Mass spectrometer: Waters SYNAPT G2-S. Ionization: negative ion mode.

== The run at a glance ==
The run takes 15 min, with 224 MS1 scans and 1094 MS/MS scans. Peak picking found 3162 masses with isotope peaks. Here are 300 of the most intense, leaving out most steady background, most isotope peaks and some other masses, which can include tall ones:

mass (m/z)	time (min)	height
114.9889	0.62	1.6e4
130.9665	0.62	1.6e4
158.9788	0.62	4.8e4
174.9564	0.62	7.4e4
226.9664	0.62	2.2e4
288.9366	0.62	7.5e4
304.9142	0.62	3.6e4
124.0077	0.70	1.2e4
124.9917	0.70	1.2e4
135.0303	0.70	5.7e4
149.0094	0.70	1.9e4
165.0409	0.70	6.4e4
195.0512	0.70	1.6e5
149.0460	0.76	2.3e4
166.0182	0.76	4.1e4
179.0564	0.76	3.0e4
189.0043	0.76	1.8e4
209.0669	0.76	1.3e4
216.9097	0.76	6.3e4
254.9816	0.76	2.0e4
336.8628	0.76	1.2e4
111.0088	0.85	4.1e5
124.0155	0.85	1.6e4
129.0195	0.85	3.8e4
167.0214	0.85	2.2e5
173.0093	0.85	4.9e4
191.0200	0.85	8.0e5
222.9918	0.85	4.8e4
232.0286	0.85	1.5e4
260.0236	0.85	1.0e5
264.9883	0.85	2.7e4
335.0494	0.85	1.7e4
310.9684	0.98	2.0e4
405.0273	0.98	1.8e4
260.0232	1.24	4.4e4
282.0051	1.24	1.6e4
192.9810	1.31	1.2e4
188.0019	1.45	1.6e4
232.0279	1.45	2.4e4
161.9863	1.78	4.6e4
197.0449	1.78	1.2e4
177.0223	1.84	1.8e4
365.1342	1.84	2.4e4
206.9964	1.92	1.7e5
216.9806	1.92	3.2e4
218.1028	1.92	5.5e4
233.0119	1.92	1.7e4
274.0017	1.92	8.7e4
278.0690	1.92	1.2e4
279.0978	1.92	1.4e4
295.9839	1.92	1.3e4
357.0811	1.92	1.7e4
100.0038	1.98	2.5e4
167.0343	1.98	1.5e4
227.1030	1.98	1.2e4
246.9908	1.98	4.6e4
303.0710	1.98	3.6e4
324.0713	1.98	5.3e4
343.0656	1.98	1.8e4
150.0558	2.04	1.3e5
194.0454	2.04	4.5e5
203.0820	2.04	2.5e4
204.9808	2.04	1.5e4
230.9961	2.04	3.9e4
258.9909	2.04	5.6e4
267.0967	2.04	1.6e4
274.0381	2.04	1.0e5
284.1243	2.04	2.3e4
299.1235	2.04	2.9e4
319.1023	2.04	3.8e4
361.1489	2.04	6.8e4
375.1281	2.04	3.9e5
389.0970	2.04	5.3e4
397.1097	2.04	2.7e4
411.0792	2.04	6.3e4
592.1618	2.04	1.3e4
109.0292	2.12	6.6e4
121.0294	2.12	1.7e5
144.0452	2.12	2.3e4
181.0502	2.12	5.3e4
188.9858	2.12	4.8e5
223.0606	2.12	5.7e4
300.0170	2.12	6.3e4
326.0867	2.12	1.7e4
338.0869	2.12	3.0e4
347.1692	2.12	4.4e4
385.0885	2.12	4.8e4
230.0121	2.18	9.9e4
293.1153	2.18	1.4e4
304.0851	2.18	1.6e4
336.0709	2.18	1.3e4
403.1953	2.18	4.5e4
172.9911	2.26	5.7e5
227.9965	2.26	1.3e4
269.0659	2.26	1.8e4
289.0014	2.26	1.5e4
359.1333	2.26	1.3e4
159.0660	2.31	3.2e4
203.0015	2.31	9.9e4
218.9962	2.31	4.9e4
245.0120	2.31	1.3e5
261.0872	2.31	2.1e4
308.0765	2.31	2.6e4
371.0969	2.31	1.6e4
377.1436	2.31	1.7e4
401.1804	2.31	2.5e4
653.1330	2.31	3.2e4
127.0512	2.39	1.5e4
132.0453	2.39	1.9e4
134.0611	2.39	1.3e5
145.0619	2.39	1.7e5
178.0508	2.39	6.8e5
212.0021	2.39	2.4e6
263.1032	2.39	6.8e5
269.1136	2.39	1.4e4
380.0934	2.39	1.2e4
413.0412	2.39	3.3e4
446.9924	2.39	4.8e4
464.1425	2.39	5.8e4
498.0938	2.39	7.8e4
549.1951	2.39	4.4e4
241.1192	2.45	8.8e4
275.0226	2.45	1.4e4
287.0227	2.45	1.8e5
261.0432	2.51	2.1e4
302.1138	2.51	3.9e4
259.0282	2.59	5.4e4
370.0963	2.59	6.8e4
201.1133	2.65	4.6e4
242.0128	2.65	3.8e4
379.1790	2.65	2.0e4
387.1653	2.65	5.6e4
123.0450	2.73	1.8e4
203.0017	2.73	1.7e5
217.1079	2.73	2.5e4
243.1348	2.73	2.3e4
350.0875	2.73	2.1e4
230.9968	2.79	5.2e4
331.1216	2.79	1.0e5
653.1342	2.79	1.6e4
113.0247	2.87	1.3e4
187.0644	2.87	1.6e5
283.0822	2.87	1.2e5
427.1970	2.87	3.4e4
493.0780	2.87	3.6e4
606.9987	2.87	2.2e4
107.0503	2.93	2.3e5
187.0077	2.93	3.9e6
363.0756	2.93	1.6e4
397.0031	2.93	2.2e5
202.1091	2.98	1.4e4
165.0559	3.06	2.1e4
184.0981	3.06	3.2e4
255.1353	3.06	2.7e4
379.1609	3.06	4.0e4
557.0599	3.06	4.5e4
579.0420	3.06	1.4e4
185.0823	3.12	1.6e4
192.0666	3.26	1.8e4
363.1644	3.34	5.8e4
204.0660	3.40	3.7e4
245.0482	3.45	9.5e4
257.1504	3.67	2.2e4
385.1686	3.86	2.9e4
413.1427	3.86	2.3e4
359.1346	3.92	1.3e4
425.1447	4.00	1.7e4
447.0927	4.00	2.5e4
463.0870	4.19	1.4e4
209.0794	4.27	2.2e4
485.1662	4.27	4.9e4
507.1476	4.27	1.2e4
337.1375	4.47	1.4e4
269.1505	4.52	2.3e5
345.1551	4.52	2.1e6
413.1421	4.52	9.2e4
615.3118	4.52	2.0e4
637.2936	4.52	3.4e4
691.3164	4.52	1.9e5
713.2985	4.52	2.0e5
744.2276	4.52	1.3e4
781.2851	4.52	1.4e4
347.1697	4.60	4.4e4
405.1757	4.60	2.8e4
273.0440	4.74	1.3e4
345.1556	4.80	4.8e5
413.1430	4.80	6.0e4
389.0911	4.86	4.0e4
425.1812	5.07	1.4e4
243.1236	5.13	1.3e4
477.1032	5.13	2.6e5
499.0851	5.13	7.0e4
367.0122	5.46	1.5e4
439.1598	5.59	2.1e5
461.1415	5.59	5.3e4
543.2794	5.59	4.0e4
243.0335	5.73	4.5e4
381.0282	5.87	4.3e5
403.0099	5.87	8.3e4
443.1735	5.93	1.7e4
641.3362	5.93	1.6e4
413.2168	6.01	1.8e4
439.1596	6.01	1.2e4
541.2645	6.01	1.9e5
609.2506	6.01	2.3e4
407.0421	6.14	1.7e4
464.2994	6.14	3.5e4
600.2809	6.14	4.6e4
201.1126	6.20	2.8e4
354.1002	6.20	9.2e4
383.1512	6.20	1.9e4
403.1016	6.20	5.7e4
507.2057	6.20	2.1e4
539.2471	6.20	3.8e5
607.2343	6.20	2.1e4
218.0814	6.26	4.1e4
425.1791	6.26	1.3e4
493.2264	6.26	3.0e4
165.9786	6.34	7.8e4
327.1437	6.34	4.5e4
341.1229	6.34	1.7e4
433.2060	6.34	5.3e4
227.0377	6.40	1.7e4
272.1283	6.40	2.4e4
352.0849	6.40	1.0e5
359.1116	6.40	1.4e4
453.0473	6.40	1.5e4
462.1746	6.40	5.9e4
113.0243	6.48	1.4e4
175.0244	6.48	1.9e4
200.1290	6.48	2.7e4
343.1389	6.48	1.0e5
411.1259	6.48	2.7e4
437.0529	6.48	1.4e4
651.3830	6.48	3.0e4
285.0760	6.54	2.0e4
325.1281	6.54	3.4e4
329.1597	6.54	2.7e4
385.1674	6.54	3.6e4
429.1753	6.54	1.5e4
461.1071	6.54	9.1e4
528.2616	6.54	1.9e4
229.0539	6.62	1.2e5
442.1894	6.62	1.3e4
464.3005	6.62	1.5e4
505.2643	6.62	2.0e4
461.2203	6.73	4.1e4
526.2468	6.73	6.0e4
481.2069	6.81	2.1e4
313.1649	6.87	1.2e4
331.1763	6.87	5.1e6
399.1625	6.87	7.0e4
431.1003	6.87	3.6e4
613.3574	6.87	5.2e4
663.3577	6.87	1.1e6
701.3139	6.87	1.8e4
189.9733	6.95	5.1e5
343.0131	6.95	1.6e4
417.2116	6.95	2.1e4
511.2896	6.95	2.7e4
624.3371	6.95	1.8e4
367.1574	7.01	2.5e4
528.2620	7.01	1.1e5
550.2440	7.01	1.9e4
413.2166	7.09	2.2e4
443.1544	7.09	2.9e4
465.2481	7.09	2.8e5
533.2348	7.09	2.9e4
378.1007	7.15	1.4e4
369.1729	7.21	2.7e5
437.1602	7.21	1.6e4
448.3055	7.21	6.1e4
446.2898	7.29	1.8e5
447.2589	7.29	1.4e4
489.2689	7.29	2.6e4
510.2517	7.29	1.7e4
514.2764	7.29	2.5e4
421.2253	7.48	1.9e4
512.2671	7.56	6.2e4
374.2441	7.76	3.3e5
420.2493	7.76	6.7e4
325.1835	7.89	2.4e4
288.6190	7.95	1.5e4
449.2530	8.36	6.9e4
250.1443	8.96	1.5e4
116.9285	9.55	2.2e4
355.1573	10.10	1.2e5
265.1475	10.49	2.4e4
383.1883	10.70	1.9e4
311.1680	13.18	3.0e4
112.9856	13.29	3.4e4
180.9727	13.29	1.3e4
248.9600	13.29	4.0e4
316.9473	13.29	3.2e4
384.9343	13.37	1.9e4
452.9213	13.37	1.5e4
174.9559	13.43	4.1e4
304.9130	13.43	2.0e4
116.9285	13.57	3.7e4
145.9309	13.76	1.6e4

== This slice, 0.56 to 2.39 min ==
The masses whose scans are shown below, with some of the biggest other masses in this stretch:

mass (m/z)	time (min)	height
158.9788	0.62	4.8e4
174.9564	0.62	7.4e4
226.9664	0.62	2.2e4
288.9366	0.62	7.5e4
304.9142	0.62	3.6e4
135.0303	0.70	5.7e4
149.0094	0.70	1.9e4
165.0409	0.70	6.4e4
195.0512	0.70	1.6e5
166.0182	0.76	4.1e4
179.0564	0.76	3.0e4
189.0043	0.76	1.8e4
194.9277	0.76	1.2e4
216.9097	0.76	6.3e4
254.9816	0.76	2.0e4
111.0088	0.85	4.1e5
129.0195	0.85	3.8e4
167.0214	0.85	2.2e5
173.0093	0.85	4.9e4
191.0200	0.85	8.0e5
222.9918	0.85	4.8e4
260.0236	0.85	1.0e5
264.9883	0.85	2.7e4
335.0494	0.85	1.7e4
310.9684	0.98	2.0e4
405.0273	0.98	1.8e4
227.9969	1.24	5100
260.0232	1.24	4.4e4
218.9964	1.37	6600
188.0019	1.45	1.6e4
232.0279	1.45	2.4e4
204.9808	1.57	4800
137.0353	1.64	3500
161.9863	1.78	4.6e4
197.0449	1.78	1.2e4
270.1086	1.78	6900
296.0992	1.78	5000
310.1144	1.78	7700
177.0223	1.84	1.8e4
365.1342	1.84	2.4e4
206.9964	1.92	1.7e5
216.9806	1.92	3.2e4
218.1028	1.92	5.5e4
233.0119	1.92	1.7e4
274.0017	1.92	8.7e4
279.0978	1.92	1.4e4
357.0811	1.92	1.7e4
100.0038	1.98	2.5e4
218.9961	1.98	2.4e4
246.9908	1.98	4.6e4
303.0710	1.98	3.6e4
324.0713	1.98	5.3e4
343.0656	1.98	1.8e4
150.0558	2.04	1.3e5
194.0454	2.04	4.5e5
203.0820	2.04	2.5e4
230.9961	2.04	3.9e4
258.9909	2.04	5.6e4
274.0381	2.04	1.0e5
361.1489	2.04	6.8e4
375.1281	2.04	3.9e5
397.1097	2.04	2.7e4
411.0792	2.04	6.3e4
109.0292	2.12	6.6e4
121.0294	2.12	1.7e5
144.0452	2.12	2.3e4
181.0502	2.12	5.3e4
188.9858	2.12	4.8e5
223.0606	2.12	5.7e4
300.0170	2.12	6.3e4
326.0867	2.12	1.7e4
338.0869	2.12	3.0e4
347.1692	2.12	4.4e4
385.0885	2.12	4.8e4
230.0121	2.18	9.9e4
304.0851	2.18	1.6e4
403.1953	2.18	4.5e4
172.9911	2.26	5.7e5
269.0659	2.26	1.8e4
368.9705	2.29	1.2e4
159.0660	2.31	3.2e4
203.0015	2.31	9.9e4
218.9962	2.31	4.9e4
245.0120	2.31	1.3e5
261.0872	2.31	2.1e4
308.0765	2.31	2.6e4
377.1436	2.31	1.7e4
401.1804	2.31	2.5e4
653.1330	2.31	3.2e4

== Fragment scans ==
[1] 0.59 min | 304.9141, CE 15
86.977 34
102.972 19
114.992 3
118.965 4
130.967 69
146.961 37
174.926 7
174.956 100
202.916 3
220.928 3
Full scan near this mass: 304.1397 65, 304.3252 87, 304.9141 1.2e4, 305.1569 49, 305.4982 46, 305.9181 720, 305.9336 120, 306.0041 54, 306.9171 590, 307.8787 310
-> Reads as inorganic or metal-containing ion.

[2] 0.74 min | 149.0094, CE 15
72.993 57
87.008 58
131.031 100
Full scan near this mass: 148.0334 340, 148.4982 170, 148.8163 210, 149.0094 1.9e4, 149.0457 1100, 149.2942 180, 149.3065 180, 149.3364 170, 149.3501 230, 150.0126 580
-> Ion C4H5O6-, likely [M-H]- of C4H6O6; structure open.
Peak formulas, by exact mass: m/z 72.993 C2HO3- loss of C2H4O3 | m/z 87.008 C3H3O3- loss of CH2O3
Ranked candidates for C4H6O6 [M-H]-: Tartaric acid, O=C(O)C(O)C(O)C(=O)O (0.32) | 2,3,4,4-tetrahydroxybut-3-enoic acid, O=C(O)C(O)C(O)=C(O)O (0.05) | other (0.63)

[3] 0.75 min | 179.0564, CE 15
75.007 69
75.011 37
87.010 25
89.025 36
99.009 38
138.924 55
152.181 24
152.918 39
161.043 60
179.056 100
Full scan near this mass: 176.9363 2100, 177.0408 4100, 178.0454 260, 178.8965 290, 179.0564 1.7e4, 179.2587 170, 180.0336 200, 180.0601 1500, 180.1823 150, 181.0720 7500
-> Composition C6H11O6-; not identified further. Some main peaks are unassigned, so the spectrum may be mixed.

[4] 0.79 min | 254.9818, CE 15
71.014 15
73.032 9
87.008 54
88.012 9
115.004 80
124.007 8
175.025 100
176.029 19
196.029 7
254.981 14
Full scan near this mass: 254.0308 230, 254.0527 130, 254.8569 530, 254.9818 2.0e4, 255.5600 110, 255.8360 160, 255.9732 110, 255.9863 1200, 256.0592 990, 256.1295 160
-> Ion C6H7O9S-, likely [M-H]- of C6H8O9S; structure open.
Peak formulas, by exact mass: m/z 71.014 C3H3O2- loss of C3H4O7S | m/z 87.008 C3H3O3- loss of C3H4O6S | m/z 115.004 C4H3O4- loss of C2H4O5S | m/z 175.025 C6H7O6- loss of SO3 | m/z 254.981 C6H7O9S- (precursor)
Ranked candidates for C6H8O9S [M-H]-: ascorbic acid 2-sulfate, O=C1OC(C(O)CO)C(O)=C1OS(=O)(=O)O (0.16) | Ascorbic acid 3-sulfate, O=C1OC(C(O)CO)C(OS(=O)(=O)O)=C1O (0.13) | other (0.71)

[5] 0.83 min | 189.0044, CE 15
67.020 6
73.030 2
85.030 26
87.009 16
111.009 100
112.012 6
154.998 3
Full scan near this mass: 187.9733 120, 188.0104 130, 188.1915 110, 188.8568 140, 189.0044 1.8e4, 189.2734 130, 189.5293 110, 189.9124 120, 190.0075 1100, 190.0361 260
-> Ion C6H5O7-, likely [M-H]- of C6H6O7; structure open. Likely class: Carboxylic acids and derivatives.
Peak formulas, by exact mass: m/z 67.020 C4H3O- loss of C2H2O6 | m/z 87.009 C3H3O3- loss of C3H2O4 | m/z 111.009 C5H3O3- loss of CH2O4

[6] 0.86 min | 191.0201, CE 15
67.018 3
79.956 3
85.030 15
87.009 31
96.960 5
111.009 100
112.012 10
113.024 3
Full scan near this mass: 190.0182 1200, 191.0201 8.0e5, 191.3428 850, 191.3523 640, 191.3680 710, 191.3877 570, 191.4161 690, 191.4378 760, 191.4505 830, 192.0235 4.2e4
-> C6H8O7, seen as [M-H]-; assigned to Citric acid, O=C(O)CC(O)(CC(=O)O)C(=O)O. Likely class: Carboxylic acids and derivatives.
Peak formulas, by exact mass: m/z 85.030 C4H5O2- loss of C2H2O5 | m/z 87.009 C3H3O3- loss of C3H4O4 | m/z 111.009 C5H3O3- loss of CH4O4
Ranked candidates for C6H8O7 [M-H]-: Citric acid, O=C(O)CC(O)(CC(=O)O)C(=O)O (0.92) | other (0.08)

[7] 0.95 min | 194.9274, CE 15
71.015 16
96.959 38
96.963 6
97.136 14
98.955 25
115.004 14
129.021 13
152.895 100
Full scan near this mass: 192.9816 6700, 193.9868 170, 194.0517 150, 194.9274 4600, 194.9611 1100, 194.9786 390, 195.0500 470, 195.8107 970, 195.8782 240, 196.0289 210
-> Not annotated.

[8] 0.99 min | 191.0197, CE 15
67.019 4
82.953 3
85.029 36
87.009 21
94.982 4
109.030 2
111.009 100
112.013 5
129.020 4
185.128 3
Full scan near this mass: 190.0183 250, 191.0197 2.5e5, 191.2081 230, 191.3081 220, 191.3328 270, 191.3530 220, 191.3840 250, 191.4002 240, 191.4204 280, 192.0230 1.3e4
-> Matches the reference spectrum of Citric acid. Formula C6H8O7, ion [M-H]-, structure O=C(O)CC(O)(CC(=O)O)C(=O)O. Class: Organic acids and derivatives > Carboxylic acids and derivatives.
Peak formulas, by exact mass: m/z 85.029 C4H5O2- loss of C2H2O5 | m/z 87.009 C3H3O3- loss of C3H4O4 | m/z 111.009 C5H3O3- loss of CH4O4 | m/z 129.020 C5H5O4- loss of CH2O3

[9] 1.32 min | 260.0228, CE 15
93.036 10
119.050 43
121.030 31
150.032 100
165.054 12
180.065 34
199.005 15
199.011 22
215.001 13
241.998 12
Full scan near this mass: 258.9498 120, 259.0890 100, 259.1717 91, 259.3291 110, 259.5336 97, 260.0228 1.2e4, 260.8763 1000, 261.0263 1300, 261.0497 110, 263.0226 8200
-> Composition C9H10NO6S-; not identified further. Likely class: Carboxylic acids and derivatives.
Peak formulas, by exact mass: m/z 119.050 C8H7O- loss of CH3NO5S | m/z 121.030 C7H5O2- loss of C2H5NO4S | m/z 215.001 C8H7O5S- loss of CH3NO

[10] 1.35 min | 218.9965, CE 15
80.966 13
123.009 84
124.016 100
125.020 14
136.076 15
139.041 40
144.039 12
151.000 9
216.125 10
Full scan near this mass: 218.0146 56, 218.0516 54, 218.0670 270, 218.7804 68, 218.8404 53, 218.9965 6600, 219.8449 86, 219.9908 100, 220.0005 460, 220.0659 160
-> Ion C7H7O6S-, likely [M-H]- of C7H8O6S; structure open. Likely class: Organic sulfuric acids and derivatives.
Peak formulas, by exact mass: m/z 80.966 HO3S- loss of C7H6O3 | m/z 139.041 C7H7O3- loss of SO3
Ranked candidates for C7H8O6S [M-H]-: Methylpyrogallol sulfate 1, COc1cccc(O)c1OS(=O)(=O)O (0.09) | Methylpyrogallol sulfate 2, COc1cccc(OS(=O)(=O)O)c1O (0.07) | 2-methylpyrogallol sulfate, COc1c(O)cccc1OS(=O)(=O)O (0.04) | other (0.80)

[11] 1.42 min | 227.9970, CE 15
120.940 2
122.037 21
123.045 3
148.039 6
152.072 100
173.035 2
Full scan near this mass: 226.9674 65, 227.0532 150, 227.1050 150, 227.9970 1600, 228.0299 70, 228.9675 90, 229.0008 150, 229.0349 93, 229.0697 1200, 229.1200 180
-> Composition C8H6NO5S-; not identified further. A better scan would help confirm this. Some main peaks are unassigned, so the spectrum may be mixed.

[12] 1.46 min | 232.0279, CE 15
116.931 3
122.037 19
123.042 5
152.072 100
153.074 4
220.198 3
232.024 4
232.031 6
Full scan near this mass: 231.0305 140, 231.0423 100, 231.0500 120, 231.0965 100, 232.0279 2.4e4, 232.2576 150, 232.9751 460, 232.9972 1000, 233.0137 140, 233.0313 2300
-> Ion C8H10NO5S-, likely [M-H]- of C8H11NO5S; structure open. Likely class: Organic sulfuric acids and derivatives.
Peak formulas, by exact mass: m/z 152.072 C8H10NO2- loss of SO3 | m/z 232.031 C8H10NO5S- (precursor)
Ranked candidates for C8H11NO5S [M-H]-: dopamine 3-O-sulfate, NCCc1ccc(O)c(OS(=O)(=O)O)c1 (0.10) | dopamine 4-O-sulfate, NCCc1ccc(OS(=O)(=O)O)c(O)c1 (0.09) | other (0.81)

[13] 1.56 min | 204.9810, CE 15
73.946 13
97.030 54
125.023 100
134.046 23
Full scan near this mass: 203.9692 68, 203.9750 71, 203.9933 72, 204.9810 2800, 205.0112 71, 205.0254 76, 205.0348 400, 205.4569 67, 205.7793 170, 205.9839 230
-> Ion C6H5O6S-, likely [M-H]- of C6H6O6S; structure open.
Peak formulas, by exact mass: m/z 97.030 C5H5O2- loss of CO4S | m/z 125.023 C6H5O3- loss of SO3
Ranked candidates for C6H6O6S [M-H]-: 3-Hydroxy-2-methyl-4-pyrone sulfate, Cc1occc(=O)c1OS(=O)(=O)O (0.36) | other (0.64)

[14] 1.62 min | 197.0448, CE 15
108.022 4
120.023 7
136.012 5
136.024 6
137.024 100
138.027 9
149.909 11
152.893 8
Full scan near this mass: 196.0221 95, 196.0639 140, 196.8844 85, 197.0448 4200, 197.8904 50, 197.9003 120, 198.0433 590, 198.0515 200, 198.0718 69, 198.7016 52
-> Composition C9H9O5-; not identified further.
Peak formulas, by exact mass: m/z 137.024 C7H5O3- loss of C2H4O2

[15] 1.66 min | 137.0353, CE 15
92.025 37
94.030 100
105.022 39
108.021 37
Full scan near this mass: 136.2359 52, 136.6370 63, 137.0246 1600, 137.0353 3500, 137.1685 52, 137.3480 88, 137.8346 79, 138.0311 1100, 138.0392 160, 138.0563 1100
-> Ion C6H5N2O2-, likely [M-H]- of C6H6N2O2; structure open.

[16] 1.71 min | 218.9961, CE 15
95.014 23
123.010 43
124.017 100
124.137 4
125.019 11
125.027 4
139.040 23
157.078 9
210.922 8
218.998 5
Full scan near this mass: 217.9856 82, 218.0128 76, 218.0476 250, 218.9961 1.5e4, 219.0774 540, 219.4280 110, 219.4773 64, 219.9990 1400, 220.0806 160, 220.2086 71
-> Ion C7H7O6S-, likely [M-H]- of C7H8O6S; structure open.
Peak formulas, by exact mass: m/z 95.014 C5H3O2- loss of C2H4O4S | m/z 139.040 C7H7O3- loss of SO3 | m/z 218.998 C7H7O6S- (precursor)
Ranked candidates for C7H8O6S [M-H]-: Methylpyrogallol sulfate 1, COc1cccc(O)c1OS(=O)(=O)O (0.09) | Methylpyrogallol sulfate 2, COc1cccc(OS(=O)(=O)O)c1O (0.07) | 2-methylpyrogallol sulfate, COc1c(O)cccc1OS(=O)(=O)O (0.04) | other (0.80)

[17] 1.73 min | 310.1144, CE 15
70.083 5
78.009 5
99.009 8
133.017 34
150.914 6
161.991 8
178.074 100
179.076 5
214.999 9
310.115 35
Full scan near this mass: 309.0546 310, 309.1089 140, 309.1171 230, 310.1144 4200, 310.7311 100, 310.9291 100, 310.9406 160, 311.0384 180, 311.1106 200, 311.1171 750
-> [M-H]- of C12H17N5O5; best candidate, uncertain: N2,N2-Dimethylguanosine, CN(C)c1nc2c(ncn2C2OC(CO)C(O)C2O)c(=O)[nH]1. Likely class: Purine nucleosides.
Peak formulas, by exact mass: m/z 78.009 C3N3- | m/z 99.009 C4H3O3- | m/z 178.074 C7H8N5O- loss of C5H8O4 | m/z 310.115 C12H16N5O5- (precursor)
Ranked candidates for C12H17N5O5 [M-H]-: N2,N2-Dimethylguanosine, CN(C)c1nc2c(ncn2C2OC(CO)C(O)C2O)c(=O)[nH]1 (0.56) | COC1OC(n2cnc3c(=O)[nH]c(N(C)C)nc32)C(O)C1O (0.09) | other (0.35)

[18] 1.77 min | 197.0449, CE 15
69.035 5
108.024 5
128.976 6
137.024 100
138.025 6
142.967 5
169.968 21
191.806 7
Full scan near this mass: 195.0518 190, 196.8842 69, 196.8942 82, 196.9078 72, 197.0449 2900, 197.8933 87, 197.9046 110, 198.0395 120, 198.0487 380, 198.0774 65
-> Composition C9H9O5-; not identified further.
Peak formulas, by exact mass: m/z 69.035 C4H5O- loss of C5H4O4 | m/z 137.024 C7H5O3- loss of C2H4O2

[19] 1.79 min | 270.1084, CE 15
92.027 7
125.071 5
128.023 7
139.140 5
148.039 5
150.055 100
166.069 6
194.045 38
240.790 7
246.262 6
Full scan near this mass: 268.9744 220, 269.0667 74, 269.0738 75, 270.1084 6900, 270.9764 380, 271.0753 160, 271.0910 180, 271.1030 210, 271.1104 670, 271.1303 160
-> Tentative formulas, best first: C11H16N3O5- 0.80. The first would be C11H17N3O5 as [M-H]-. Assuming C11H16N3O5-: assigned ions: 194.045 C9H8NO4-, 150.055 C8H8NO2-, 148.039 C8H6NO2-, 125.071 C6H9N2O-.

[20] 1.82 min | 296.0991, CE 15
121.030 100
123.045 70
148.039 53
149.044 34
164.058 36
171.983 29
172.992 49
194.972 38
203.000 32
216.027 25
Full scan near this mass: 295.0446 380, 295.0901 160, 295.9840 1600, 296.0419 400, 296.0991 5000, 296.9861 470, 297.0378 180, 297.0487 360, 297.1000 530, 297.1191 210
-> Losses from the precursor: C5H8O4 to 164.058.

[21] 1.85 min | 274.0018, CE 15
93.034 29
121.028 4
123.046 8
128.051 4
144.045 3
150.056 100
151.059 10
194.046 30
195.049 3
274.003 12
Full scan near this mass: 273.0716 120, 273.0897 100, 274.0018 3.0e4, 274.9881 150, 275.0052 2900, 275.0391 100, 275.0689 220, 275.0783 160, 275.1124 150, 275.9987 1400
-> Composition C9H8NO7S-; not identified further. Likely class: Carboxylic acids and derivatives.
Peak formulas, by exact mass: m/z 93.034 C6H5O- loss of C3H3NO6S | m/z 123.046 C7H7O2- loss of C2HNO5S | m/z 150.056 C8H8NO2- loss of CO5S | m/z 194.046 C9H8NO4- loss of SO3 | m/z 274.003 C9H8NO7S- (precursor)

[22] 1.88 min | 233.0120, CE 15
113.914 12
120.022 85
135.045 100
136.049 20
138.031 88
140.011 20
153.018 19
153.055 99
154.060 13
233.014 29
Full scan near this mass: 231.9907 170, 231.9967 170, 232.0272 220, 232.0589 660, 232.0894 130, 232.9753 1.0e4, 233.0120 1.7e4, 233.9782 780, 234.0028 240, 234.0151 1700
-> Ion C8H9O6S-, likely [M-H]- of C8H10O6S; structure open. Likely class: Organic sulfuric acids and derivatives.
Peak formulas, by exact mass: m/z 135.045 C8H7O2- loss of H2O4S | m/z 153.055 C8H9O3- loss of SO3 | m/z 233.014 C8H9O6S- (precursor)
Ranked candidates for C8H10O6S [M-H]-: vanillyl alcohol 4-sulfate, COc1cc(CO)ccc1OS(=O)(=O)O (0.47) | other (0.53)

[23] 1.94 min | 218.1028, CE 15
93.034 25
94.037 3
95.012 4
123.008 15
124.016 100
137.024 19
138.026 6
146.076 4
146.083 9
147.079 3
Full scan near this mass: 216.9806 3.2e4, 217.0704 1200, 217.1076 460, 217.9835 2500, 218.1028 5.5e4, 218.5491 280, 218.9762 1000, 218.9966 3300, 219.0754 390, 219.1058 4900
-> [M-H]- of C9H17NO5, probably pantothenic acid, CC(C)(CO)C(O)C(=O)NCCC(=O)O.
Peak formulas, by exact mass: m/z 93.034 C6H5O- | m/z 137.024 C7H5O3- | m/z 146.083 C6H12NO3- (*NC(=O)C(O)C(C)(C)CO)
Ranked candidates for C9H17NO5 [M-H]-: pantothenic acid, CC(C)(CO)C(O)C(=O)NCCC(=O)O (0.72) | other (0.28)

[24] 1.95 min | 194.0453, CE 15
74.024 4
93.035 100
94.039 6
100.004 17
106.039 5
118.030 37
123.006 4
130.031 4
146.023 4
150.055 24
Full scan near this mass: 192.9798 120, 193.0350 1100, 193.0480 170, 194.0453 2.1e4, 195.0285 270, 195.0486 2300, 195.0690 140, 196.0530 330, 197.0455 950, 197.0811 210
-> Composition C9H8NO4-; not identified further.
Peak formulas, by exact mass: m/z 93.035 C6H5O- loss of C3H3NO3 | m/z 100.004 C3H2NO3- loss of C6H6O | m/z 118.030 C7H4NO- loss of C2H4O3 | m/z 150.055 C8H8NO2- loss of CO2

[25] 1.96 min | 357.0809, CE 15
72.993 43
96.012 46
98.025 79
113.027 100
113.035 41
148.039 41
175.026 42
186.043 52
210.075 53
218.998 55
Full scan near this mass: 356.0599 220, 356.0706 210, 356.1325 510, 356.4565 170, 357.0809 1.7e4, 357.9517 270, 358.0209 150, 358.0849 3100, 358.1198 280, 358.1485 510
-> No annotation.

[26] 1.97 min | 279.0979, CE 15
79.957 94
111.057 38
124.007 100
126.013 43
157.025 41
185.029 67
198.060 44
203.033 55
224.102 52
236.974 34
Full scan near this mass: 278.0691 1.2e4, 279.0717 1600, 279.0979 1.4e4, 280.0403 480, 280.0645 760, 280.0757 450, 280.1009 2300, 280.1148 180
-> Best ion formula, uncertain: C13H15N2O5-. A better scan would help confirm this.

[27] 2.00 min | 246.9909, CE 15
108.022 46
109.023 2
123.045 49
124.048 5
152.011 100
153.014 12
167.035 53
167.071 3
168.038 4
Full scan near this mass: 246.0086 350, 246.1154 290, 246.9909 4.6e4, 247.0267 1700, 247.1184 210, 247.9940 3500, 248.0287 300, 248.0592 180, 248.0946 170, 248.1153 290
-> Ion C8H7O7S-, likely [M-H]- of C8H8O7S; structure open. Likely class: Benzene and substituted derivatives.
Peak formulas, by exact mass: m/z 123.045 C7H7O2- loss of CO5S | m/z 167.035 C8H7O4- loss of SO3
Ranked candidates for C8H8O7S [M-H]-: vanillic acid sulfateacid lactone, COc1cc(C(=O)O)ccc1OS(=O)(=O)O (0.19) | 4-methoxy-3-(sulfooxy)benzoic acid, COc1ccc(C(=O)O)cc1OS(=O)(=O)O (0.16) | other (0.65)

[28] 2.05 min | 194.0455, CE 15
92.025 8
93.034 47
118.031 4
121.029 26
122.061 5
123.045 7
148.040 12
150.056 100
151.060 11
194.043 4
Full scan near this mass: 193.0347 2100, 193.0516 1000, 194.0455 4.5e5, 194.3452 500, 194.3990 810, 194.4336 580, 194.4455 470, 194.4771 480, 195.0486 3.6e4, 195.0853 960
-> Composition C9H8NO4-; not identified further. Likely class: Benzene and substituted derivatives.
Peak formulas, by exact mass: m/z 93.034 C6H5O- loss of C3H3NO3 | m/z 118.031 C7H4NO- loss of C2H4O3 | m/z 121.029 C7H5O2- loss of C2H3NO2 | m/z 122.061 C7H8NO- loss of C2O3 | m/z 123.045 C7H7O2- loss of C2HNO2 | m/z 148.040 C8H6NO2- loss of CH2O2 | m/z 150.056 C8H8NO2- loss of CO2

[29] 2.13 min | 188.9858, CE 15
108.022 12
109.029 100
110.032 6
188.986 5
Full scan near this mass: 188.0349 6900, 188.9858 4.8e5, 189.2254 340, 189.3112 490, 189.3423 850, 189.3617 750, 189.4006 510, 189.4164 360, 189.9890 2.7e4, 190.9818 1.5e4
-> Ion C6H5O5S-, likely [M-H]- of C6H6O5S; structure open.
Peak formulas, by exact mass: m/z 109.029 C6H5O2- loss of SO3 | m/z 188.986 C6H5O5S- (precursor)
Ranked candidates for C6H6O5S [M-H]-: Quinol sulfate, O=S(=O)(O)Oc1ccc(O)cc1 (0.19) | Dobesilic acid, O=S(=O)(O)c1cc(O)ccc1O (0.09) | resorcinol sulfate, O=S(=O)(O)Oc1cccc(O)c1 (0.06) | other (0.66)

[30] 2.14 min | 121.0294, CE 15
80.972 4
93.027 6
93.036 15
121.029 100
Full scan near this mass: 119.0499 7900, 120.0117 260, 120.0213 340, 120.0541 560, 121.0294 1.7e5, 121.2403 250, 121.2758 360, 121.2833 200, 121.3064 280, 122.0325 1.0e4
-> Ion C7H5O2-, likely [M-H]- of C7H6O2; structure open.
Peak formulas, by exact mass: m/z 93.036 C6H5O- loss of CO | m/z 121.029 C7H5O2- (precursor)
Ranked candidates for C7H6O2 [M-H]-: 3-Hydroxybenzaldehyde, O=Cc1cccc(O)c1 (0.09) | 2-hydroxy-4-methylidenecyclohexa-2,5-dien-1-one, C=C1C=CC(=O)C(O)=C1 (0.05) | 2-Hydroxybenzaldehyde, O=Cc1ccccc1O (0.04) | other (0.82)

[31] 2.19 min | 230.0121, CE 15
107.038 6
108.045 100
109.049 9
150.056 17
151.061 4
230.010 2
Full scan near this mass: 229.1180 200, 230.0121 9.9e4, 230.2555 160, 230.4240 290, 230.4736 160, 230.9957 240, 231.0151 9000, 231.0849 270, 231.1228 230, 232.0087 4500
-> [M-H]- of C8H9NO5S, probably 2-Hydroxyacetanilide sulfate, CC(=O)Nc1ccccc1OS(=O)(=O)O. Likely class: Organic sulfuric acids and derivatives.
Peak formulas, by exact mass: m/z 108.045 C6H6NO- loss of C2H2O4S | m/z 150.056 C8H8NO2- (*Oc1ccccc1NC(C)=O)
Ranked candidates for C8H9NO5S [M-H]-: 2-Hydroxyacetanilide sulfate, CC(=O)Nc1ccccc1OS(=O)(=O)O (0.77) | other (0.23)

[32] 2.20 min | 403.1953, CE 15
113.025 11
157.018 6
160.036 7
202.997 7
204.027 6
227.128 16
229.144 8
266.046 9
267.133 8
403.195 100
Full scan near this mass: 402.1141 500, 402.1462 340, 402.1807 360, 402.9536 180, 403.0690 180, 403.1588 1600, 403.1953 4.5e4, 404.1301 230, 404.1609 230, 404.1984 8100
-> Unknown.

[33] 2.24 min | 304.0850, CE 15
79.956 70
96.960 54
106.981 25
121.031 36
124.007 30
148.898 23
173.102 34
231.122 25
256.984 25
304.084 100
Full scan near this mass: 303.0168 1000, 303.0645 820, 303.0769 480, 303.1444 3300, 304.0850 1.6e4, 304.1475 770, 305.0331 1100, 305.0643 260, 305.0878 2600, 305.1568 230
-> Tentative formulas, best first: C12H18NO6S- 0.64. The first would be C12H19NO6S as [M-H]-. Assuming C12H18NO6S-: fragments: 173.102 C9H17OS-, 124.007 C2H6NO3S-, 121.031 C7H5O2-, 106.981 C2H3O3S-, 96.960 HO4S-.

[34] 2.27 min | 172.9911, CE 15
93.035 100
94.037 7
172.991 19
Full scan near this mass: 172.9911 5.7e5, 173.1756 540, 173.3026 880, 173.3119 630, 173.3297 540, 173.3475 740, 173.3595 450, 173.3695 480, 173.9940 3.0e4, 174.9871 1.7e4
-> Composition C6H5O4S-; not identified further. Likely class: Organic sulfuric acids and derivatives.
Peak formulas, by exact mass: m/z 93.035 C6H5O- loss of SO3 | m/z 172.991 C6H5O4S- (precursor)

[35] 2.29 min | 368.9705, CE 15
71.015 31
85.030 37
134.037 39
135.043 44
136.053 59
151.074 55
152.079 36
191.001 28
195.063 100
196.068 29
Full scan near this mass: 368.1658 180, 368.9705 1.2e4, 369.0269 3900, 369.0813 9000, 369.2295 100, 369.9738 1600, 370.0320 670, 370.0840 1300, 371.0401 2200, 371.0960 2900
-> No confident match or formula. The spectrum may be mixed.

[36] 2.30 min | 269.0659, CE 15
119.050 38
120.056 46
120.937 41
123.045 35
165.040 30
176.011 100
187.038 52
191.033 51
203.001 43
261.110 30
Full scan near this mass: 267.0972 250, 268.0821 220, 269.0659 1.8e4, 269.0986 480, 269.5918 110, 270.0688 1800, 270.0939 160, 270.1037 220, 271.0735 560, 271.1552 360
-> Best ion formula, uncertain: C12H13O7-. Some main peaks are unassigned, so the spectrum may be mixed.

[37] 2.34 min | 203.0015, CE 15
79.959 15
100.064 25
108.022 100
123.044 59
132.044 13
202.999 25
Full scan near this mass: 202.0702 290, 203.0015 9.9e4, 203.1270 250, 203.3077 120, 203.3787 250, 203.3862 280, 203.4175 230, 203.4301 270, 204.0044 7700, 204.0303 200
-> Composition C7H7O5S-; not identified further. Likely class: Organic sulfuric acids and derivatives.
Peak formulas, by exact mass: m/z 123.044 C7H7O2- loss of SO3

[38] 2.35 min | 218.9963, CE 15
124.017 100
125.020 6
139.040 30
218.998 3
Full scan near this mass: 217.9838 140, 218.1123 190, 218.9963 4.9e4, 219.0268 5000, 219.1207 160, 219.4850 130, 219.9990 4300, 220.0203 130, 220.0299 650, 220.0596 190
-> Composition C7H7O6S-; not identified further. Likely class: Organic sulfuric acids and derivatives.
Peak formulas, by exact mass: m/z 139.040 C7H7O3- loss of SO3 | m/z 218.998 C7H7O6S- (precursor)

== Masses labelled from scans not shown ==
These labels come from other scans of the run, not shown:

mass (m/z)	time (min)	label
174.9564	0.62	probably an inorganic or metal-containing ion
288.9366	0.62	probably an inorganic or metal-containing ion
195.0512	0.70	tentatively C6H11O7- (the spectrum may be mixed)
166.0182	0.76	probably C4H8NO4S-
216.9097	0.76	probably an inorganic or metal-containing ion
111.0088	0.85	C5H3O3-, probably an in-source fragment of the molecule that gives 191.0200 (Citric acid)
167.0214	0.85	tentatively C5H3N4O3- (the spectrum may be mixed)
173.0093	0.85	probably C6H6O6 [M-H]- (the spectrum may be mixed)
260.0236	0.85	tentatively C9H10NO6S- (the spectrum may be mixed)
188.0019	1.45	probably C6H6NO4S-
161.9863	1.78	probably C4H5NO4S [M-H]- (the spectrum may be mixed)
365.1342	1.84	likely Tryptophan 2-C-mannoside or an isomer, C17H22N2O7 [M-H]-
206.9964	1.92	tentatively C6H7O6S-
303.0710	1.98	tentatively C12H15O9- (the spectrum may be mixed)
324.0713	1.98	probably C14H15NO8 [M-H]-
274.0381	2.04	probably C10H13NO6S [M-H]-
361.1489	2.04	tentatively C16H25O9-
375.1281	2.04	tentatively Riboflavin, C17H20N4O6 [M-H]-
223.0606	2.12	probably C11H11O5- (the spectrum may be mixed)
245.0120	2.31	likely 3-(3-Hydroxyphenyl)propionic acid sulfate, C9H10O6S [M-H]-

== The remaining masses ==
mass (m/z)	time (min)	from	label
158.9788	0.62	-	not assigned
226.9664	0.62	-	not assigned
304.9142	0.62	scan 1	probably an inorganic or metal-containing ion
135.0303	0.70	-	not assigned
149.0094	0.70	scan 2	probably C4H6O6 [M-H]-
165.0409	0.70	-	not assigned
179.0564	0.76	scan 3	probably C6H11O6- (the spectrum may be mixed)
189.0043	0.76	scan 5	probably C6H6O7 [M-H]-
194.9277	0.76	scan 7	not assigned
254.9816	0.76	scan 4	probably C6H8O9S [M-H]-
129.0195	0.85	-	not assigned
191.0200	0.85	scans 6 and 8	Citric acid, C6H8O7 [M-H]-
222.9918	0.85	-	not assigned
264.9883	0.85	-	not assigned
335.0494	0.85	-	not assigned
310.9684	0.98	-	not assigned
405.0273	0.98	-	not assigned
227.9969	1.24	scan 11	probably C8H6NO5S- (the spectrum may be mixed)
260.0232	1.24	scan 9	C9H10NO6S-
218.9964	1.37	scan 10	probably C7H8O6S [M-H]-
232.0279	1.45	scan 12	probably C8H11NO5S [M-H]-
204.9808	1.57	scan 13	probably C6H6O6S [M-H]-
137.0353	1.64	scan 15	probably C6H6N2O2 [M-H]-
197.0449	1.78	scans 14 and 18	C9H9O5-
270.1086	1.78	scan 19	not assigned
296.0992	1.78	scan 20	not assigned
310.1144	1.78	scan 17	tentatively N2,N2-Dimethylguanosine, C12H17N5O5 [M-H]-
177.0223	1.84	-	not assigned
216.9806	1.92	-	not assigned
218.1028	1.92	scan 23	likely pantothenic acid, C9H17NO5 [M-H]-
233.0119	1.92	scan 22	probably C8H10O6S [M-H]-
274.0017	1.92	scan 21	C9H8NO7S-
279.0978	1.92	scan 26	tentatively C13H15N2O5-
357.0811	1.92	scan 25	not assigned
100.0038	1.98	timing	probably an in-source fragment of the molecule that gives 194.0454 (C9H8NO4-)
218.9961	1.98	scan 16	probably C7H8O6S [M-H]-
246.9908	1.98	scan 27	probably C8H8O7S [M-H]-
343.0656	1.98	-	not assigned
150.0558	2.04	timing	probably an in-source fragment of the molecule that gives 194.0454 (C9H8NO4-)
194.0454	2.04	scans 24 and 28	C9H8NO4-
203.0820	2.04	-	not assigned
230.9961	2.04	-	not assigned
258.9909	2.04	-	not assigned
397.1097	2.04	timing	probably [M+Na-2H]- of the molecule that gives 375.1281 (tentatively Riboflavin)
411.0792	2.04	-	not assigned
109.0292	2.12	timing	probably an in-source fragment of the molecule that gives 188.9858 (C6H6O5S)
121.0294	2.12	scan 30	probably C7H6O2 [M-H]-
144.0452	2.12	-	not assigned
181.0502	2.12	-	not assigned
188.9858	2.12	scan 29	probably C6H6O5S [M-H]-
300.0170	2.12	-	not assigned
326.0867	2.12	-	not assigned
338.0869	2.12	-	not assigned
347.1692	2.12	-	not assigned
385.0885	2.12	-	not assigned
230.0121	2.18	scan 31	likely 2-Hydroxyacetanilide sulfate, C8H9NO5S [M-H]-
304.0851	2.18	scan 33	not assigned
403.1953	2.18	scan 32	not assigned
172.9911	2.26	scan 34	C6H5O4S-
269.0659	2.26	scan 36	tentatively C12H13O7- (the spectrum may be mixed)
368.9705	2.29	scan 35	not assigned
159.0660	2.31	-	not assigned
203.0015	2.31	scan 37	C7H7O5S-
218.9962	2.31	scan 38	C7H7O6S-
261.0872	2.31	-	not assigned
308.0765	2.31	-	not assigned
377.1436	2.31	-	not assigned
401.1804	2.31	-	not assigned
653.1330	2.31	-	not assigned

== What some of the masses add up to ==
- At 0.85 min, 2 masses probably come from one molecule, Citric acid (C6H8O7): 191.0200 [M-H]- and 111.0088 fragment.
- At 2.04 min, 2 masses probably come from one molecule, tentatively Riboflavin (C17H20N4O6): 375.1281 [M-H]- and 397.1097 [M+Na-2H]-.
- At 2.12 min, 2 masses probably come from one molecule, C6H6O5S: 188.9858 [M-H]- and 109.0292 fragment.